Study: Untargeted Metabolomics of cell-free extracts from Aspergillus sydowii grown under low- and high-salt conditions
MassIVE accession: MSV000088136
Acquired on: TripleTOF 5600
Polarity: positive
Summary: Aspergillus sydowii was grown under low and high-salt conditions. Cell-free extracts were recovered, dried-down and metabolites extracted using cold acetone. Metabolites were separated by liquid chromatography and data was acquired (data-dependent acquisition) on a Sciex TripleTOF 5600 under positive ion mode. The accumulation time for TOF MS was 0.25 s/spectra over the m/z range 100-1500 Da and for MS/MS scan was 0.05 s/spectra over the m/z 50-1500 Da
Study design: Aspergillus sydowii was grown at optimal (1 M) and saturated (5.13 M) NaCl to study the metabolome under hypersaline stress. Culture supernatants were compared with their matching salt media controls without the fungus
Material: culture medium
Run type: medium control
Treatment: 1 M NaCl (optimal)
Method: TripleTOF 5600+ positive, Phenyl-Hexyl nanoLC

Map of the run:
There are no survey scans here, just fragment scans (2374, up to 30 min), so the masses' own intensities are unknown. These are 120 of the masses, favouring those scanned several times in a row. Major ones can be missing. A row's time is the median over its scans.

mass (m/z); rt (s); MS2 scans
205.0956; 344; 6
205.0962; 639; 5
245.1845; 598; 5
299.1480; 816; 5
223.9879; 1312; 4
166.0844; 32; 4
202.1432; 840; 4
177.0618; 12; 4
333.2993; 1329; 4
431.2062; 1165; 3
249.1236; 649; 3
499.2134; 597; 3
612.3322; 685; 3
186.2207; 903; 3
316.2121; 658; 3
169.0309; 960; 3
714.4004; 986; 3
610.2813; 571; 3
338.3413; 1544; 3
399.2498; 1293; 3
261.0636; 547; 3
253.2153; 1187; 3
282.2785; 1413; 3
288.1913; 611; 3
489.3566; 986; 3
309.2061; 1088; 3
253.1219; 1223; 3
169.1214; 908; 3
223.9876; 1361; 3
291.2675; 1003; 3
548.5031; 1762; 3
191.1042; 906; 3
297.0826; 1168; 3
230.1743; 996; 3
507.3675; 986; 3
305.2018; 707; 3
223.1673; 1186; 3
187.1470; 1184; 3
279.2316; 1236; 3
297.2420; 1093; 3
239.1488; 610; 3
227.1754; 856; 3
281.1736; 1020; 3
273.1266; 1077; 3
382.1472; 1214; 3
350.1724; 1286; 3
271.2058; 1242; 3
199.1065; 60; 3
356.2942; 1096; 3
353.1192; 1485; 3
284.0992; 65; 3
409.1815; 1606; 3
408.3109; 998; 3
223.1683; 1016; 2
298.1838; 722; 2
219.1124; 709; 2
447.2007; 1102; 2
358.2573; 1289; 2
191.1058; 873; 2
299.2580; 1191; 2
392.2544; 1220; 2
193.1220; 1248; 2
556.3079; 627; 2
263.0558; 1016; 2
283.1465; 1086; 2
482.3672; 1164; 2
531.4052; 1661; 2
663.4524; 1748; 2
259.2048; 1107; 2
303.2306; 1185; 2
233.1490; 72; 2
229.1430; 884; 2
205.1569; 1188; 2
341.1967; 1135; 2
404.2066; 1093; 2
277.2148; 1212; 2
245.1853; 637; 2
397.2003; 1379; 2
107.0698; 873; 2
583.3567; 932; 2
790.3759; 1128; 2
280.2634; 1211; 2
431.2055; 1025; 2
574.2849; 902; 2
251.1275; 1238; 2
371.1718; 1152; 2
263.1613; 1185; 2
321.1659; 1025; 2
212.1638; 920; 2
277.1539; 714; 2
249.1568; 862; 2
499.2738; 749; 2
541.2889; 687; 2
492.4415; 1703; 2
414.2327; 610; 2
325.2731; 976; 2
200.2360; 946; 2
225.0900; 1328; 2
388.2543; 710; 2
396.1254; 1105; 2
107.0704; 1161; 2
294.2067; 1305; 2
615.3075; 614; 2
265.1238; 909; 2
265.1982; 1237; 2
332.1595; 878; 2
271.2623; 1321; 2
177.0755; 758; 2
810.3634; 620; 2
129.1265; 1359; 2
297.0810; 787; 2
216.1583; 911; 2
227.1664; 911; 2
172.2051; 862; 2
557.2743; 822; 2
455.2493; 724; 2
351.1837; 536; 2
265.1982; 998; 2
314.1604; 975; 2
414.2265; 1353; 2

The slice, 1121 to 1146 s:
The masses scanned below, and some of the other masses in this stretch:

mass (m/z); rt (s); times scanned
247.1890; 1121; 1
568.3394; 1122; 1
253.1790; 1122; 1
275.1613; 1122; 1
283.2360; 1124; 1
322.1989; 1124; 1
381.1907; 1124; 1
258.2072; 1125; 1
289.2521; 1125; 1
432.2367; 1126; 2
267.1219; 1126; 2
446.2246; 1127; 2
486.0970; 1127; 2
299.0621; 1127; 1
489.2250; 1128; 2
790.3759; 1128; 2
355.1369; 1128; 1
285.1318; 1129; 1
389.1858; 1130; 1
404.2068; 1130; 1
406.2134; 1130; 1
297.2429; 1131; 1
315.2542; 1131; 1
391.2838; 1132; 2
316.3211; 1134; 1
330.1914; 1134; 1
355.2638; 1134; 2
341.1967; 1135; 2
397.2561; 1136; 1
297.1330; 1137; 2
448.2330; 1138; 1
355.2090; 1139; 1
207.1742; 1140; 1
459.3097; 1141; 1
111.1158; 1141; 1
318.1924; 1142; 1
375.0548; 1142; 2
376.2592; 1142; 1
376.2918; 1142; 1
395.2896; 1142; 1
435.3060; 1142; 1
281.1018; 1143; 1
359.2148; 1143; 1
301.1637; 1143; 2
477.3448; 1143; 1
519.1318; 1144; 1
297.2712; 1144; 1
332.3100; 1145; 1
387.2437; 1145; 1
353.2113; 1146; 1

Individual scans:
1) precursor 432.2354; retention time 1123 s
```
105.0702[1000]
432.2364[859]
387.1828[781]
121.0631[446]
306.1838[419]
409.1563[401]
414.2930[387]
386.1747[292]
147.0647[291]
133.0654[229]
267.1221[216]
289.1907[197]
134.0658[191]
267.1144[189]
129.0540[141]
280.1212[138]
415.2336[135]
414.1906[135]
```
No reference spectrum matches. Candidate ion formulas, none certain: C24H34NO6+, score 0.28.

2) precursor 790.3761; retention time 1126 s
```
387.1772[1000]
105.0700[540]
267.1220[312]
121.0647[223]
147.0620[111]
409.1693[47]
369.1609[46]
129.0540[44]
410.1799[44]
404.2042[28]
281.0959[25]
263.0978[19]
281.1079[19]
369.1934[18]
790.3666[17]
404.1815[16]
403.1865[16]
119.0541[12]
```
Tentative composition C44H56NO12+. Another ion of the same compound would help confirm this.
Assigned peaks: 369.1609 C29H21+; 267.1220 C14H19O5+; 129.0540 C6H9O3+; 121.0647 C8H9O+; 105.0700 C8H9+

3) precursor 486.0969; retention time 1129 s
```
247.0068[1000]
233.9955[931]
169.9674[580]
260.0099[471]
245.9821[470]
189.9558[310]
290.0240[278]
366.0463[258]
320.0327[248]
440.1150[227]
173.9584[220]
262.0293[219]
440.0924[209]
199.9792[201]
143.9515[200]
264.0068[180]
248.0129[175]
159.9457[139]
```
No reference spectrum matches. Candidate ion formulas, none certain: C21H25ClNO8S+, score 0.08. Mass differences fit CH2O2 to 440.0924.

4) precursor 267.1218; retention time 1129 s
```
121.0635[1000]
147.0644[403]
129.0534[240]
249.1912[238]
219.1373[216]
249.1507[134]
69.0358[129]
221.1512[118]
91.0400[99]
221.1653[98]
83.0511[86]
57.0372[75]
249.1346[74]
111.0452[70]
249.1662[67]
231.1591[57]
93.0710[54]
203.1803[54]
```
Likely formula C14H18O5 ([M+H]+, ion C14H19O5+). This scan alone may not settle the call.
Assigned peaks: 147.0644 C6H11O4+; 129.0534 C6H9O3+; 121.0635 C8H9O+; 111.0452 C6H7O2+; 93.0710 C7H9+; 91.0400 C3H7O3+

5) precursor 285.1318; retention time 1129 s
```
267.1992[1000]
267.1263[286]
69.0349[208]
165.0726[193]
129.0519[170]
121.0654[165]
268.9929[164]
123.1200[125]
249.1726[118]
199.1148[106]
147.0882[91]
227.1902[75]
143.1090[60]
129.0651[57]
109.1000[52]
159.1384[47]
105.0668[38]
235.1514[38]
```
Tentative composition C14H21O6+. Another ion of the same compound would help confirm this.

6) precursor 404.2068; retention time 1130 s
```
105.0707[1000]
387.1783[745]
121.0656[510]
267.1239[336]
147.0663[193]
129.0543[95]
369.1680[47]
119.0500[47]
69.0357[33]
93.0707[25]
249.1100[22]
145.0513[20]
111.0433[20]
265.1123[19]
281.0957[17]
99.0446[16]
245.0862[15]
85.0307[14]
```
Likely formula C22H26O6 ([M+NH4]+, ion C22H30NO6+).
Candidates for C22H26O6 [M+NH4]+, with the chance of each: 0.47 Cc1ccc(C2OC3COC(c4ccc(C)cc4)OC3C(C(O)CO)O2)cc1; 0.06 Cc1cccc(C2OC3COC(c4cccc(C)c4)OC3C(C(O)CO)O2)c1; 0.05 Cc1ccccc1C1OC2COC(c3ccccc3C)OC2C(C(O)CO)O1; 0.04 Cc1ccc(C2OCC(C3OC(c4ccc(C)cc4)OC3C(O)CO)O2)cc1; 0.38 none of these
Assigned peaks: 387.1783 C22H27O6+ loss of NH3; 369.1680 C22H25O5+ loss of H2O + NH3; 267.1239 C14H19O5+; 147.0663 C6H11O4+; 129.0543 C6H9O3+; 121.0656 C8H9O+; 119.0500 C8H7O+; 105.0707 C8H9+

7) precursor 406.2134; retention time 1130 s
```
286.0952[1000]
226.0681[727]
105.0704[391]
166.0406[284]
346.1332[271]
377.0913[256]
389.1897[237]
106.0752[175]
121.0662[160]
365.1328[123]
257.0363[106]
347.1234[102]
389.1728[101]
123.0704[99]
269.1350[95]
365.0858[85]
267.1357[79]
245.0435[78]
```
Tentative composition C22H30NO6+. The selected precursor is its M+2 isotope peak.

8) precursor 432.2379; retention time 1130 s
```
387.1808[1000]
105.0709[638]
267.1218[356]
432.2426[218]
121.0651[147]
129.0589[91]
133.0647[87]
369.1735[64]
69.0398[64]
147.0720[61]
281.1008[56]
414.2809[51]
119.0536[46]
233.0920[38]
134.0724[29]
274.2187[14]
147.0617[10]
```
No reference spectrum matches. Candidate ion formulas, none certain: C24H34NO6+, score 0.53. If C24H34NO6+: peaks explained: 387.1808 C22H27O6+, 369.1735 C22H25O5+, 281.1008 C14H17O6+, 267.1218 C14H19O5+, 133.0647 C9H9O+, 121.0651 C8H9O+, 105.0709 C8H9+. Mass differences fit C2H7N to 387.1808.

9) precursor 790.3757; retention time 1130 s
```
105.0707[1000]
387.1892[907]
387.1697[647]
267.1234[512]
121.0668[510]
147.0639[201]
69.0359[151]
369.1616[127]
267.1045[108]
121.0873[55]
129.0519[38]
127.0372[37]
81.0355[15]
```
Comes out with scan 6, and together they fit one molecule, C22H26O6, as [M+NH4]+ there and [2M+NH4]+ here. So this ion is probably C44H56NO12+.
Assigned peaks: 369.1616 C29H21+; 267.1234 C14H19O5+; 147.0639 C6H11O4+; 121.0873 C5H13O3+; 121.0668 C8H9O+; 105.0707 C8H9+

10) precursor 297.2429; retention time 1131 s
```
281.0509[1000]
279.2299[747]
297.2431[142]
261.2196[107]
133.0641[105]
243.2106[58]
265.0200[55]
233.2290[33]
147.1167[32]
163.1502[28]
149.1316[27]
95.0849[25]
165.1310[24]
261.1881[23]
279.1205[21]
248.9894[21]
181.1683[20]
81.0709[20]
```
Composition C18H33O3+; not identified further.

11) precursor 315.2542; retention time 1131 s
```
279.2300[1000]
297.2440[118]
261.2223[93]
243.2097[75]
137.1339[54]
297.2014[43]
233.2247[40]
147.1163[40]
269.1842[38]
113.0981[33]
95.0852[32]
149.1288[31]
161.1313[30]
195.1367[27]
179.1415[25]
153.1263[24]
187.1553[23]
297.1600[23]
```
Composition C18H35O4+; not identified further.
Assigned peaks: 297.2440 C18H33O3+ loss of H2O; 279.2300 C18H31O2+ loss of 2 H2O; 261.2223 C18H29O+ loss of 3 H2O; 243.2097 C18H27+; 233.2247 C17H29+; 147.1163 C11H15+; 137.1339 C10H17+

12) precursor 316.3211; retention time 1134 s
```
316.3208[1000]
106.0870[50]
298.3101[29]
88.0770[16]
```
Composition C19H42NO2+; not identified further.
Assigned peaks: 316.3208 C19H42NO2+ precursor; 298.3101 C19H40NO+ loss of H2O

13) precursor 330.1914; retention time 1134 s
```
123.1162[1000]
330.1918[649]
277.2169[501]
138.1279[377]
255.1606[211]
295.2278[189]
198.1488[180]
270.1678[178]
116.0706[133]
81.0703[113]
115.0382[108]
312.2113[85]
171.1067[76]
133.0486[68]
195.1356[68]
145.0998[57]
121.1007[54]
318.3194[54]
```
Likely formula C16H27NO6 ([M+H]+, ion C16H28NO6+).
Assigned peaks: 330.1918 C16H28NO6+ precursor; 270.1678 C14H24NO4+ loss of C2H4O2; 255.1606 C14H23O4+ loss of C2H5NO2; 198.1488 C11H20NO2+; 145.0998 C11H13+; 138.1279 C9H16N+; 133.0486 C5H9O4+; 123.1162 C9H15+; 121.1007 C9H13+; 116.0706 C5H10NO2+; 115.0382 C5H7O3+; 81.0703 C6H9+

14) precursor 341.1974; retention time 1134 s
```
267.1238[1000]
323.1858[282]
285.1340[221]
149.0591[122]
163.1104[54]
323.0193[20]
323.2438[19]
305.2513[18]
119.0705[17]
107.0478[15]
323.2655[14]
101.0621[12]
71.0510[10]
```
Likely formula C18H28O6 ([M+H]+, ion C18H29O6+). This scan alone may not settle the call.
Candidates for C18H28O6 [M+H]+, with the chance of each: 0.17 CC(C)(C)c1cc(CCC(=O)OCC(CO)(CO)CO)ccc1O (in silico); 0.83 none of these
Assigned peaks: 323.1858 C18H27O5+ loss of H2O; 285.1340 C14H21O6+ loss of C4H8; 267.1238 C14H19O5+ loss of C4H10O; 163.1104 C11H15O+; 149.0591 C9H9O2+

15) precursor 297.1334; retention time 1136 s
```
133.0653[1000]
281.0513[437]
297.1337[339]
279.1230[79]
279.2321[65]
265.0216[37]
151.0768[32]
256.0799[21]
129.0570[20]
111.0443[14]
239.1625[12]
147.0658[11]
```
Tentative composition C15H21O6+. Possibly formed in the source.
Assigned peaks: 297.1337 C15H21O6+ precursor; 279.1230 C15H19O5+ loss of H2O; 133.0653 C9H9O+

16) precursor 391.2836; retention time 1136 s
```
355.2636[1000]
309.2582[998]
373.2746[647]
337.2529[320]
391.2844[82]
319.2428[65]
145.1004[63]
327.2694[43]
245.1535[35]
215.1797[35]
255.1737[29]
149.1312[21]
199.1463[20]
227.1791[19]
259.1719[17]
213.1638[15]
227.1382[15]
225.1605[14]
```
[M+H]+, C24H38O4, CC(CCC(=O)O)C1CCC2C3CCC4CC(O)CCC4(C)C3CC(=O)C12C, 12-Ketolithocholic acid [level 2].
Assigned peaks: 391.2844 C24H39O4+ precursor; 373.2746 C24H37O3+ loss of H2O; 355.2636 C24H35O2+ loss of 2 H2O; 337.2529 C24H33O+ loss of 3 H2O; 327.2694 C23H35O+ loss of CH2O2 + H2O; 319.2428 C24H31+; 309.2582 C23H33+; 259.1719 C17H23O2+; 245.1535 C16H21O2+; 227.1791 C17H23+; 215.1797 C16H23+; 213.1638 C16H21+; 199.1463 C15H19+; 149.1312 C11H17+; 145.1004 C11H13+

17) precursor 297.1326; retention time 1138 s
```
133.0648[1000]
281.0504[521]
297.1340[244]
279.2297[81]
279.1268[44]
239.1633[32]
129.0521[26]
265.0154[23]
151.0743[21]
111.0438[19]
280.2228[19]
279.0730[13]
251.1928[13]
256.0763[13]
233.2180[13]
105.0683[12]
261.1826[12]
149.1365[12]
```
Tentative composition C15H21O6+. Possibly formed in the source.
Assigned peaks: 297.1340 C15H21O6+ precursor; 133.0648 C9H9O+

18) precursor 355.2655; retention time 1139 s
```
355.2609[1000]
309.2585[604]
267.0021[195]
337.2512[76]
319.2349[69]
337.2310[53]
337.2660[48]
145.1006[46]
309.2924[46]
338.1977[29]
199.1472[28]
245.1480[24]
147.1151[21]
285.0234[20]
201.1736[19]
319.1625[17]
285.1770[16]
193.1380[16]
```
Elutes with scan 16, and the two masses fit one molecule, C24H38O4, as [M+H]+ there and [M+H-2H2O]+ here. So this ion is probably C24H35O2+.
Assigned peaks: 355.2609 C24H35O2+ precursor; 337.2512 C24H33O+ loss of H2O; 309.2585 C23H33+ loss of CH2O2; 199.1472 C15H19+; 145.1006 C11H13+

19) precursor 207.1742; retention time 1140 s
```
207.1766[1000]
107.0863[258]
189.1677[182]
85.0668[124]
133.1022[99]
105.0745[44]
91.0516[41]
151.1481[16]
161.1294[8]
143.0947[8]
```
Composition C14H23O+; not identified further. This scan alone may not settle the call.

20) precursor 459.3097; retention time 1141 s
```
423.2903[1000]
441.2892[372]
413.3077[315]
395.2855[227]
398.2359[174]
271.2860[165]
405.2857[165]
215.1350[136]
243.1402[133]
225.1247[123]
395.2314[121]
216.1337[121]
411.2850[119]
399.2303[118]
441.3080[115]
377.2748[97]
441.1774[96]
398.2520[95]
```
Tentative composition C28H43O5+. This scan alone may not settle the call.

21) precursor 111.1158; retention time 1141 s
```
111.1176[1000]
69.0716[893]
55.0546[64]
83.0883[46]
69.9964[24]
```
Composition C8H15+; not identified further.
Assigned peaks: 111.1176 C8H15+ precursor; 69.0716 C5H9+ loss of C3H6; 55.0546 C4H7+ loss of C4H8

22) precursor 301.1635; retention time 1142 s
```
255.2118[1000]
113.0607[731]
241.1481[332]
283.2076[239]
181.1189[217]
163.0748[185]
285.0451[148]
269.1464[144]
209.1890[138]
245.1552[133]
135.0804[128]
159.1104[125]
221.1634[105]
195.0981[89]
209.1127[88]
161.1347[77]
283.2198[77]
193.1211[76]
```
Tentative composition C15H25O6+. Another ion of the same compound would help confirm this.

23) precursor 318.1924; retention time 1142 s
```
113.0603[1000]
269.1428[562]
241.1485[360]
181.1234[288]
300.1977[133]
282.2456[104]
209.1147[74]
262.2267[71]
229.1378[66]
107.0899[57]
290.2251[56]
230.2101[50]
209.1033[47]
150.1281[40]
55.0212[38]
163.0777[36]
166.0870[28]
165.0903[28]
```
Likely formula C15H24O6 ([M+NH4]+, ion C15H28NO6+). This scan alone may not settle the call.
Assigned peaks: 230.2101 C13H28NO2+ loss of C2O4; 209.1033 C8H17O6+; 181.1234 C11H17O2+; 150.1281 C10H16N+; 113.0603 C6H9O2+

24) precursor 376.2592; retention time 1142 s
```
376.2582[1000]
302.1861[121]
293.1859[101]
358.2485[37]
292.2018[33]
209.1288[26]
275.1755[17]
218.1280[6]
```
[M+H]+ of C21H33N3O3, probably CC(C)(C)C(=O)Nc1cc(NC(=O)C(C)(C)C)cc(NC(=O)C(C)(C)C)c1. Class: Benzene and substituted derivatives.
Candidates for C21H33N3O3 [M+H]+, with the chance of each: 0.76 CC(C)(C)C(=O)Nc1cc(NC(=O)C(C)(C)C)cc(NC(=O)C(C)(C)C)c1; 0.24 none of these
Assigned peaks: 376.2582 C21H34N3O3+ precursor; 358.2485 C21H32N3O2+ loss of H2O; 302.1861 C17H24N3O2+ loss of C4H10O; 293.1859 C16H25N2O3+ loss of C5H9N; 292.2018 C16H26N3O2+ from *Nc1cc(NC(=O)C(C)(C)C)cc(NC(=O)C(C)(C)C)c1; 275.1755 C16H23N2O2+ from *c1cc(NC(=O)C(C)(C)C)cc(NC(=O)C(C)(C)C)c1; 218.1280 C12H16N3O+; 209.1288 C11H17N2O2+

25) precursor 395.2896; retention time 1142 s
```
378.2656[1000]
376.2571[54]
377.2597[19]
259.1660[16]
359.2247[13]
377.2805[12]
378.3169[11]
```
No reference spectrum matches. Candidate ion formulas, none certain: C22H39N2O4+, score 0.78. The first would be C22H38N2O4 as [M+H]+. Mass differences fit NH3 to 378.2656.

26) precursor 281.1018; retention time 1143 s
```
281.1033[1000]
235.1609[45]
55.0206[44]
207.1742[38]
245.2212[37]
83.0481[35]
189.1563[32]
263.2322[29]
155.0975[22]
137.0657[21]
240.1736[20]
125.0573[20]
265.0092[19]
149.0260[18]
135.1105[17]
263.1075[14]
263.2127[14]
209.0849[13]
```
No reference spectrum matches. No confident formula.

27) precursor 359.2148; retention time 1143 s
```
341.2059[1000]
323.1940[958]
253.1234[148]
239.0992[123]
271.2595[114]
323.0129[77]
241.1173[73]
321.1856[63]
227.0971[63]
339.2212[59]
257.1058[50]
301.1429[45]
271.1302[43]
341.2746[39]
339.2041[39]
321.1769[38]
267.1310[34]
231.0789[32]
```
Tentative composition C20H32NaO4+. This scan alone may not settle the call.

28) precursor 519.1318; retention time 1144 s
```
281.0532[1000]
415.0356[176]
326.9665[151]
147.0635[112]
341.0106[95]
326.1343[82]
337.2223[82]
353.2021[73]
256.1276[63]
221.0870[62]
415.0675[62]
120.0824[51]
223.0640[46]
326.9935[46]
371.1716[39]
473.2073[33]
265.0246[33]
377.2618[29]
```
Reads as siloxane background ion.

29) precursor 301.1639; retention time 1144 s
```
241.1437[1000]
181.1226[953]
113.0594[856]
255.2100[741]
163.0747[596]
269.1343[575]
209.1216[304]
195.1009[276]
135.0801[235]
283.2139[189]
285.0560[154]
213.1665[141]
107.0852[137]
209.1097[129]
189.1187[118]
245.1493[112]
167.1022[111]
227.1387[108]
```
Appears at about the same time as scan 23, and together they fit one molecule, C15H24O6, as [M+NH4]+ there and [M+H]+ here. Going by this scan only: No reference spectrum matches. No confident formula. Mass differences fit C2H4O2 to 241.1437.

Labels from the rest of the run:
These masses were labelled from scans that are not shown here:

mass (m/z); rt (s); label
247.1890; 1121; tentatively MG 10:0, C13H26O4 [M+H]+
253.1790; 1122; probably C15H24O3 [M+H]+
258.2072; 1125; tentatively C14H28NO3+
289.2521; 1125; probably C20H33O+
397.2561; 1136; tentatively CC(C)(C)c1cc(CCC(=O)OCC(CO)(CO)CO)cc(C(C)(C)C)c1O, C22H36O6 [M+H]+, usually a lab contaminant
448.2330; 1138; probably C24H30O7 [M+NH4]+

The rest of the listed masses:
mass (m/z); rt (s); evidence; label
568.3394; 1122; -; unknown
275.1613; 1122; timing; probably [M+Na]+ of the molecule that gives 253.1790 (C15H24O3)
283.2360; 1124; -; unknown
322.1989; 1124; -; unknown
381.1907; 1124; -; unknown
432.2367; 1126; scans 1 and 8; unknown
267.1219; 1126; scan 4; probably C14H18O5 [M+H]+
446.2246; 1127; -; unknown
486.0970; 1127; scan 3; unknown
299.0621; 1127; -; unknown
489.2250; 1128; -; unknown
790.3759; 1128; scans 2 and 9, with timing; probably [2M+NH4]+ of the molecule that gives 404.2068 (C22H26O6)
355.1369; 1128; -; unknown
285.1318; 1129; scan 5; tentatively C14H21O6+
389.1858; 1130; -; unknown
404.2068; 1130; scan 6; probably C22H26O6 [M+NH4]+
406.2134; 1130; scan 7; perhaps an isotope peak of C22H30NO6+
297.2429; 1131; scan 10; probably C18H33O3+
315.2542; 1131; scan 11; C18H35O4+
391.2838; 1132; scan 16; putatively 12-Ketolithocholic acid, C24H38O4 [M+H]+
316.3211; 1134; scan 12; C19H42NO2+
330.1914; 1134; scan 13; probably C16H27NO6 [M+H]+
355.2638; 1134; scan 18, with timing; probably [M+H-2H2O]+ of the molecule that gives 391.2838 (putatively 12-Ketolithocholic acid)
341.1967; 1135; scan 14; probably C18H28O6 [M+H]+
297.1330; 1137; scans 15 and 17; tentatively C15H21O6+
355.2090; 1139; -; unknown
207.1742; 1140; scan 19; probably C14H23O+
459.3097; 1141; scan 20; tentatively C28H43O5+
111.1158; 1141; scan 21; C8H15+
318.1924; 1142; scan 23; probably C15H24O6 [M+NH4]+
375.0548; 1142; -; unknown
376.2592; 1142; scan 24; likely CC(C)(C)C(=O)Nc1cc(NC(=O)C(C)(C)C)cc(NC(=O)C(C)(C)C)c1, C21H33N3O3 [M+H]+, usually a lab contaminant
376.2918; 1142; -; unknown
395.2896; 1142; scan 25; unknown
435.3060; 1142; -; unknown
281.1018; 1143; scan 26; unknown
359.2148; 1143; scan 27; tentatively C20H32NaO4+
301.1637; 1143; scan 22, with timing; probably [M+H]+ of the molecule that gives 318.1924 (C15H24O6)
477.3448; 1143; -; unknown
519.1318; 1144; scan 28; probably a siloxane background ion
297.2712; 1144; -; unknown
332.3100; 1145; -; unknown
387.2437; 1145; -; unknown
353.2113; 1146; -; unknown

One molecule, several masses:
- At 1122 s, 2 masses probably come from one molecule, C15H24O3: 253.1790 [M+H]+ and 275.1613 [M+Na]+.
- At 1130 s, 2 masses probably come from one molecule, C22H26O6: 404.2068 [M+NH4]+ and 790.3759 [2M+NH4]+.
- At 1132 s, 2 masses probably come from one molecule, putatively 12-Ketolithocholic acid (C24H38O4): 391.2838 [M+H]+ and 355.2638 [M+H-2H2O]+.
- At 1142 s, 2 masses probably come from one molecule, C15H24O6: 318.1924 [M+NH4]+ and 301.1637 [M+H]+.